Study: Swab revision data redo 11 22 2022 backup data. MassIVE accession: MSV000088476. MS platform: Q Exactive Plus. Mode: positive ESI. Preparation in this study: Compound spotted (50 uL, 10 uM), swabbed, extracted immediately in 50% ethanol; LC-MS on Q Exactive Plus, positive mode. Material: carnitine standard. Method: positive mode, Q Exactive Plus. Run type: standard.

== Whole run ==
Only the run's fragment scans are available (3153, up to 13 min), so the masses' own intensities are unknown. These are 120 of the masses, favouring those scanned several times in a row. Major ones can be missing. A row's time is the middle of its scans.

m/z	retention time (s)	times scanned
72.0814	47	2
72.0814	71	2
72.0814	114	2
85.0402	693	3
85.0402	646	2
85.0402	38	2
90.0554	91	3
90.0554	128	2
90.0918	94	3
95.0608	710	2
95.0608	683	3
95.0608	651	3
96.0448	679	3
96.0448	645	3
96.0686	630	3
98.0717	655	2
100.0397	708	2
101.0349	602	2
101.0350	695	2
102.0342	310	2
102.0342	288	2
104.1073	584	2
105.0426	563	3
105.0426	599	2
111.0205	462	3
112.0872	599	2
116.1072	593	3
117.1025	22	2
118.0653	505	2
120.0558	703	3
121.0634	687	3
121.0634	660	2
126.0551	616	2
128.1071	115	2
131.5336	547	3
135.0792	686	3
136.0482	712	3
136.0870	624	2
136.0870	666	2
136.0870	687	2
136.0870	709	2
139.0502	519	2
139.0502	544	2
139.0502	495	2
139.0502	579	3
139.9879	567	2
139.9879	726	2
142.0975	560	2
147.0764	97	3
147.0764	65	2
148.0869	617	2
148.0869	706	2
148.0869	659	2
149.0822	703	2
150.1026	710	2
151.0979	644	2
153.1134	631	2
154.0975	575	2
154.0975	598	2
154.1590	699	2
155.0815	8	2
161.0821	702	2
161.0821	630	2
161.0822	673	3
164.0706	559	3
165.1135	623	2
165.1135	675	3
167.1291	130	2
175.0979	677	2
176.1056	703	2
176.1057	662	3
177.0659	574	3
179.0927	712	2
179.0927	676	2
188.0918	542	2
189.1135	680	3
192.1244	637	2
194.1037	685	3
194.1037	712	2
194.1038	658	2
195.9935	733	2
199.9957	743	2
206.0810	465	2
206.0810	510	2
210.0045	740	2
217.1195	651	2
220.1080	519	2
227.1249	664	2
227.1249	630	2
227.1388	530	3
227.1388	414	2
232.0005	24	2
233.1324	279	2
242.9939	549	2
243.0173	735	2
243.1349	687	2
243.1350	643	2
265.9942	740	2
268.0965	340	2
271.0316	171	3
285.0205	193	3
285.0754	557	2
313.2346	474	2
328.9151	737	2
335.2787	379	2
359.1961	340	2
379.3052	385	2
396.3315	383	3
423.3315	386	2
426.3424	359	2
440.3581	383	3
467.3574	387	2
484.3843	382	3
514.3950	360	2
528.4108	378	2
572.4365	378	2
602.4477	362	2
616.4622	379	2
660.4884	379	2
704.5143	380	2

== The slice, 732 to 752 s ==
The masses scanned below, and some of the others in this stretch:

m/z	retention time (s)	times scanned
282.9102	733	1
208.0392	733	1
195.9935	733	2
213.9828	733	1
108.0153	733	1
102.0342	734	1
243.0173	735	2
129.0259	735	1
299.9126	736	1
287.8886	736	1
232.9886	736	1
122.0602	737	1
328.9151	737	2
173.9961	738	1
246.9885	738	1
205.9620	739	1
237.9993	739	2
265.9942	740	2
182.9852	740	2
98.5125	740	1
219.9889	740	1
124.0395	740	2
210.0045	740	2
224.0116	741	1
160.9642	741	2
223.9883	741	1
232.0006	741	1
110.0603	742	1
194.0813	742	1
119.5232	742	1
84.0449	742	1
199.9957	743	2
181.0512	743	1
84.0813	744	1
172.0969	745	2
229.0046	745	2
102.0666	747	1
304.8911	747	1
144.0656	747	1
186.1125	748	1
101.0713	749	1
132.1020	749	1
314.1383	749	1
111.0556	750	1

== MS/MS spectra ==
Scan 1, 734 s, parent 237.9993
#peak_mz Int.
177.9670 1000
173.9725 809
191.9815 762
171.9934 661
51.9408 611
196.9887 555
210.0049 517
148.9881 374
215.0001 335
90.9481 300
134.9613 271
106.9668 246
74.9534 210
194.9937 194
Reads as inorganic or metal-containing ion. Confidence 0.80.

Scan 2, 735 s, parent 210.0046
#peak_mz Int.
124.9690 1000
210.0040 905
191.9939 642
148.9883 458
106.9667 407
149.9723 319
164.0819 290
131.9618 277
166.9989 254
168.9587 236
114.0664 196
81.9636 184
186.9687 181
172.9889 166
Reads as inorganic or metal-containing ion. Confidence 0.80.

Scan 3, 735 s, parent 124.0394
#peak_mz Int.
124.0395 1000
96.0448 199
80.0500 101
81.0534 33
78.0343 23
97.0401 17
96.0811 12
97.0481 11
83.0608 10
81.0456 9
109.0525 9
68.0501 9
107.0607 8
Likely nicotinic acid, O=C(O)c1cccnc1 (C6H5NO2, [M+H]+). Confidence 0.87.
Peak assignments:
- 68.0501 C4H6N+
- 78.0343 C5H4N+
- 80.0500 C5H6N+
- 96.0448 C5H6NO+
- 124.0395 C6H6NO2+ (precursor)
Possible structures for C6H5NO2 [M+H]+ (probability):
- nicotinic acid, O=C(O)c1cccnc1, p=0.87
- not listed, p=0.13

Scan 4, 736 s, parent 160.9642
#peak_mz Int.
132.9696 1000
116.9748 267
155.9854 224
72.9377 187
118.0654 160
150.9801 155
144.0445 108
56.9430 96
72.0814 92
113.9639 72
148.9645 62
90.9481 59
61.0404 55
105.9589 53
Reads as inorganic or metal-containing ion. Confidence 0.80.

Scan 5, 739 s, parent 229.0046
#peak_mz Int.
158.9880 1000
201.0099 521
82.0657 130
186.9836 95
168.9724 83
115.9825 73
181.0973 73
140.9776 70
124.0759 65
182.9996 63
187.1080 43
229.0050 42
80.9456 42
Mass differences fit CO to 201.0099.

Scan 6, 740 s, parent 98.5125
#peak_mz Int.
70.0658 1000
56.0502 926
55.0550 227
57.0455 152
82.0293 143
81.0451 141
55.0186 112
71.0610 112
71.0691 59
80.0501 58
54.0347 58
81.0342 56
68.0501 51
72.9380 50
No annotation.

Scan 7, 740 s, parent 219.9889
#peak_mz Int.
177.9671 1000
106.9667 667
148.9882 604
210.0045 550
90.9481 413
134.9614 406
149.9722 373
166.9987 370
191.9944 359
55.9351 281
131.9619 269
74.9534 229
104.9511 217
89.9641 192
Reads as inorganic or metal-containing ion. Confidence 0.80.

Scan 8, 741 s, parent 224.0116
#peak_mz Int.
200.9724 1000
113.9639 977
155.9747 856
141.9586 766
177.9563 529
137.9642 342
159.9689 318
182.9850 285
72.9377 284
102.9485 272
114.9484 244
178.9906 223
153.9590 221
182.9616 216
Reads as inorganic or metal-containing ion. Confidence 0.80.

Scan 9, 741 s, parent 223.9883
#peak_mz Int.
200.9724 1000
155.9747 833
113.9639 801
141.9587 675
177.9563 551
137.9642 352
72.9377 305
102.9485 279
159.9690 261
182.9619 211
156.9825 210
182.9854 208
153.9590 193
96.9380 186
Reads as inorganic or metal-containing ion. Confidence 0.80.

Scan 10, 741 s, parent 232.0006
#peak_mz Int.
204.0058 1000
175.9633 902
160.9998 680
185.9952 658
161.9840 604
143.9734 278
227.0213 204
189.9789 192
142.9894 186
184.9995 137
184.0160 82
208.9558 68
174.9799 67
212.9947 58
Best ion formula, uncertain: C8H7ClNO5+. Confidence 0.63.
Peak assignments:
- 142.9894 C6H4ClO2+
- 160.9998 C6H6ClO3+
- 174.9799 C6H4ClO4+
- 185.9952 C7H5ClNO3+
- 204.0058 C7H7ClNO4+

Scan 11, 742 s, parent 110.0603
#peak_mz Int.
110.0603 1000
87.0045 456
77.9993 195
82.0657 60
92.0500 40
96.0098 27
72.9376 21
Best ion formula, uncertain: C6H8NO+.

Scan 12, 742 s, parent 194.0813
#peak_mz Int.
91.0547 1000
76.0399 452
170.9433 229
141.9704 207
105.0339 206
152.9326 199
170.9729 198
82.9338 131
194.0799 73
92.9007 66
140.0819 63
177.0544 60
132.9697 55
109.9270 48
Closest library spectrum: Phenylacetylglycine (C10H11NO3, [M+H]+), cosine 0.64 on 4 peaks; too weak to name it. Ranked ion formulas (unconfirmed): C10H12NO3+, score 0.87. Top candidate: [M+H]+ of C10H11NO3. Under C10H12NO3+: fragments: 177.0544 C10H9O3+, 105.0339 C7H5O+, 91.0547 C7H7+, 76.0399 C2H6NO2+.

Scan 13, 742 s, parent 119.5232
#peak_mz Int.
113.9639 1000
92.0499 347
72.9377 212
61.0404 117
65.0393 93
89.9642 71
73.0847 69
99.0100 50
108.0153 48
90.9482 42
Unassigned.

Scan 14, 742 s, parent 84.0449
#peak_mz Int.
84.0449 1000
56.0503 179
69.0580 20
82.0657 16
C4H6NO+; most likely C4H5NO as [M+H]+. No structure assigned. Confidence 0.79.
Peak assignments:
- 56.0503 C3H6N+
- 84.0449 C4H6NO+ (precursor)

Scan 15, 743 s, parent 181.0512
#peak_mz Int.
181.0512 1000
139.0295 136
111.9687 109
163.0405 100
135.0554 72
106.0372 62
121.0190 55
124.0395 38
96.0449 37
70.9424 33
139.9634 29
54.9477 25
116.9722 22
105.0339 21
Mass differences fit H2O to 163.0405.

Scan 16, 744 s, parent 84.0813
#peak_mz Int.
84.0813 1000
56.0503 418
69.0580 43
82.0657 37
C5H10N+; most likely C5H9N as [M+H]+. No structure assigned. Confidence 0.73.
Peak assignments:
- 56.0503 C3H6N+
- 84.0813 C5H10N+ (precursor)
Possible structures for C5H9N [M+H]+ (probability):
- Pentanenitrile, CCCCC#N, p=0.13
- N-ethylcyclopropen-1-amine, CCNC1=CC1, p=0.04
- not listed, p=0.83

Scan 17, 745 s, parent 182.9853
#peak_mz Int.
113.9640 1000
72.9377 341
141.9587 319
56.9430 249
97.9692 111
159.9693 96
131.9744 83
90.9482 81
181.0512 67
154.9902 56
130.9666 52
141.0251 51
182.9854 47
Reads as inorganic or metal-containing ion. Confidence 0.80.

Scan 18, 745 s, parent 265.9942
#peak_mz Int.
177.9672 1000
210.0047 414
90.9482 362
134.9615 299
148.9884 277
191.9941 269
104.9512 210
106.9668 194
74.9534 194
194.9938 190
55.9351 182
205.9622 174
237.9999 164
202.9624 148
Reads as inorganic or metal-containing ion. Confidence 0.80.

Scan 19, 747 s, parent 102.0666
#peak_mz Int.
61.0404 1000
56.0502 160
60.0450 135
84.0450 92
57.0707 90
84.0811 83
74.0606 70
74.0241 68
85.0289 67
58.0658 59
Best ion formula, uncertain: C3H8N3O+. Confidence 0.84.
Peak assignments:
- 60.0450 C2H6NO+

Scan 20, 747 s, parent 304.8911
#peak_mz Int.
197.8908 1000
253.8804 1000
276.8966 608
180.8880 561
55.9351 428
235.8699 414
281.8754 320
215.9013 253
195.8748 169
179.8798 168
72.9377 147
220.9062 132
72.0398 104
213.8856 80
Reads as inorganic or metal-containing ion. Confidence 0.80.

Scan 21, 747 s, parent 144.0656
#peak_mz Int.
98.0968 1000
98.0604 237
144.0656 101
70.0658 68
C6H10NO3+; most likely C6H9NO3 as [M+H]+. No structure assigned. Much of the strong signal is not assigned to this ion.

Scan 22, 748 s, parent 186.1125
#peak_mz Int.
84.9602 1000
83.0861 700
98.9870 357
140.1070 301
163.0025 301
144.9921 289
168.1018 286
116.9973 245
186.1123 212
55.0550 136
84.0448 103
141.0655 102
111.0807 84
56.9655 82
C9H16NO3+; most likely C9H15NO3 as [M+H]+. No structure assigned. Much of the strong signal is not assigned to this ion.

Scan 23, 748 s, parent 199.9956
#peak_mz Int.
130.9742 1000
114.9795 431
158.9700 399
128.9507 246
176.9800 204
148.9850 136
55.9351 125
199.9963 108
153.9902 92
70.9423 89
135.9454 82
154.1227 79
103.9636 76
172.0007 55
Reads as inorganic or metal-containing ion. Confidence 0.80.

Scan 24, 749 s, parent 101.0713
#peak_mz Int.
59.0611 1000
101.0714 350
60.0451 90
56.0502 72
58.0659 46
C4H9N2O+; most likely C4H8N2O as [M+H]+. No structure assigned. Confidence 0.80.
Peak assignments:
- 56.0502 C3H6N+
- 58.0659 C3H8N+
- 59.0611 C2H7N2+
- 60.0451 C2H6NO+
- 101.0714 C4H9N2O+ (precursor)

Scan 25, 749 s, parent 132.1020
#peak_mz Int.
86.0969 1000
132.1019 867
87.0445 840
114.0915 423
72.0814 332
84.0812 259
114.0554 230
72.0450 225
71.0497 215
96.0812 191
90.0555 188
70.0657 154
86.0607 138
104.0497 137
C6H14NO2+; most likely C6H13NO2 as [M+H]+. No structure assigned. Confidence 0.98. Likely class: Carboxylic acids and derivatives.
Peak assignments:
- 70.0657 C4H8N+
- 71.0497 C4H7O+
- 72.0450 C3H6NO+
- 72.0814 C4H10N+
- 84.0812 C5H10N+
- 86.0607 C4H8NO+
- 86.0969 C5H12N+
- 87.0445 C4H7O2+
- 90.0555 C3H8NO2+
- 96.0812 C6H10N+
- 114.0915 C6H12NO+
- 132.1019 C6H14NO2+ (precursor)

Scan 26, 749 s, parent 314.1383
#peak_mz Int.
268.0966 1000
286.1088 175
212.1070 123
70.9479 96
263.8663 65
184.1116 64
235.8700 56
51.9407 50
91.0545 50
Likely Coumarin 314, CCOC(=O)c1cc2cc3c4c(c2oc1=O)CCCN4CCC3 (C18H19NO4, [M+H]+). Confidence 0.88. Likely class: Coumarins and derivatives.
Peak assignments:
- 91.0545 C7H7+ benzyl/tropylium
- 184.1116 C13H14N+
- 212.1070 C14H14NO+
- 268.0966 C16H14NO3+
- 286.1088 C16H16NO4+
Possible structures for C18H19NO4 [M+H]+ (probability):
- Coumarin 314, CCOC(=O)c1cc2cc3c4c(c2oc1=O)CCCN4CCC3, p=0.88
- not listed, p=0.12

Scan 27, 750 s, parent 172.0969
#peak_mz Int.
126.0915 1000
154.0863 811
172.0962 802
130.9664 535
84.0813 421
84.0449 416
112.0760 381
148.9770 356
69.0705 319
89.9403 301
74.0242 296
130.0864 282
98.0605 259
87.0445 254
C8H14NO3+; most likely C8H13NO3 as [M+H]+. No structure assigned. Confidence 0.90.
Peak assignments:
- 69.0705 C5H9+
- 74.0242 C2H4NO2+
- 84.0449 C4H6NO+
- 84.0813 C5H10N+
- 87.0445 C4H7O2+
- 98.0605 C5H8NO+
- 112.0760 C6H10NO+
- 126.0915 C7H12NO+
- 130.0864 C6H12NO2+
- 154.0863 C8H12NO2+
- 172.0962 C8H14NO3+ (precursor)

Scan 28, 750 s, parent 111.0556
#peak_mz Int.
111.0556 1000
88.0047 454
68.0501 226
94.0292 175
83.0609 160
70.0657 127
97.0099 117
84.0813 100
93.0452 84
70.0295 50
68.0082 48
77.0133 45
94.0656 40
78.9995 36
Mass differences fit NH3 to 94.0292, H2O to 93.0452, CO to 83.0609, HNCO to 68.0501. Low-mass fragments fit 94.0292 C5H4NO+, 93.0452 C5H5N2+, 83.0609 C4H7N2+, 70.0295 C3H4NO+, 68.0501 C4H6N+.

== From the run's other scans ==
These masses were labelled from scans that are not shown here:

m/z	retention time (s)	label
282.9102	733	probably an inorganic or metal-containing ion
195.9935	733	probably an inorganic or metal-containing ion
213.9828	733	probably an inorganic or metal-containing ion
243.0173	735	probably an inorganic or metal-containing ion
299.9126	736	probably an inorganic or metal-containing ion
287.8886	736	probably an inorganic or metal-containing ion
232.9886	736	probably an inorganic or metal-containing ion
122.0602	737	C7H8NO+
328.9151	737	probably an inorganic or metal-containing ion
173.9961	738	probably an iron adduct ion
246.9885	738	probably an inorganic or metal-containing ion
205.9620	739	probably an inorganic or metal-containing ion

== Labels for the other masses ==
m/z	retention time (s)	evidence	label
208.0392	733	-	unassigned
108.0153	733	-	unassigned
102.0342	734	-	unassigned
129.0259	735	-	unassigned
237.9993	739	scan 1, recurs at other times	probably an inorganic or metal-containing ion (perhaps background, or a peak's tail)
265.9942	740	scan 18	probably an inorganic or metal-containing ion
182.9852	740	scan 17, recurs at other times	probably an inorganic or metal-containing ion (perhaps background, or a peak's tail)
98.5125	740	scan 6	unassigned
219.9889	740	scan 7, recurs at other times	probably an inorganic or metal-containing ion (perhaps background, or a peak's tail)
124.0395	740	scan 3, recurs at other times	likely nicotinic acid, C6H5NO2 [M+H]+ (perhaps background, or a peak's tail)
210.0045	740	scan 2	probably an inorganic or metal-containing ion
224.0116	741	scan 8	probably an inorganic or metal-containing ion
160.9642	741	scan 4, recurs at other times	probably an inorganic or metal-containing ion (perhaps background, or a peak's tail)
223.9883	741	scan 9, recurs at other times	probably an inorganic or metal-containing ion (perhaps background, or a peak's tail)
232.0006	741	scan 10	tentatively C8H7ClNO5+
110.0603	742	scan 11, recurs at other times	tentatively C6H8NO+ (perhaps background, or a peak's tail)
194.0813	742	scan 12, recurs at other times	unassigned (perhaps background, or a peak's tail)
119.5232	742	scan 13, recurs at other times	unassigned (perhaps background, or a peak's tail)
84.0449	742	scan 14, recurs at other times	probably C4H5NO [M+H]+ (perhaps background, or a peak's tail)
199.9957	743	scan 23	probably an inorganic or metal-containing ion
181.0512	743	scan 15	unassigned
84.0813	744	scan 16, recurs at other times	probably C5H9N [M+H]+ (perhaps background, or a peak's tail)
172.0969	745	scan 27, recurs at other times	probably C8H13NO3 [M+H]+ (perhaps background, or a peak's tail)
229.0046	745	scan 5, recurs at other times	unassigned (perhaps background, or a peak's tail)
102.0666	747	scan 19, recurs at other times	tentatively C3H8N3O+ (perhaps background, or a peak's tail)
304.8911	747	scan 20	probably an inorganic or metal-containing ion
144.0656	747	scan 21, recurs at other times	probably C6H9NO3 [M+H]+ (the spectrum may be mixed) (perhaps background, or a peak's tail)
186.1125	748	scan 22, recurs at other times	probably C9H15NO3 [M+H]+ (the spectrum may be mixed) (perhaps background, or a peak's tail)
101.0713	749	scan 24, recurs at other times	probably C4H8N2O [M+H]+ (perhaps background, or a peak's tail)
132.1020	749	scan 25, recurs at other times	probably C6H13NO2 [M+H]+ (perhaps background, or a peak's tail)
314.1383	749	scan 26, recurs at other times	likely Coumarin 314, C18H19NO4 [M+H]+, usually a lab contaminant (perhaps background, or a peak's tail)
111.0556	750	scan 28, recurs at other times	unassigned (perhaps background, or a peak's tail)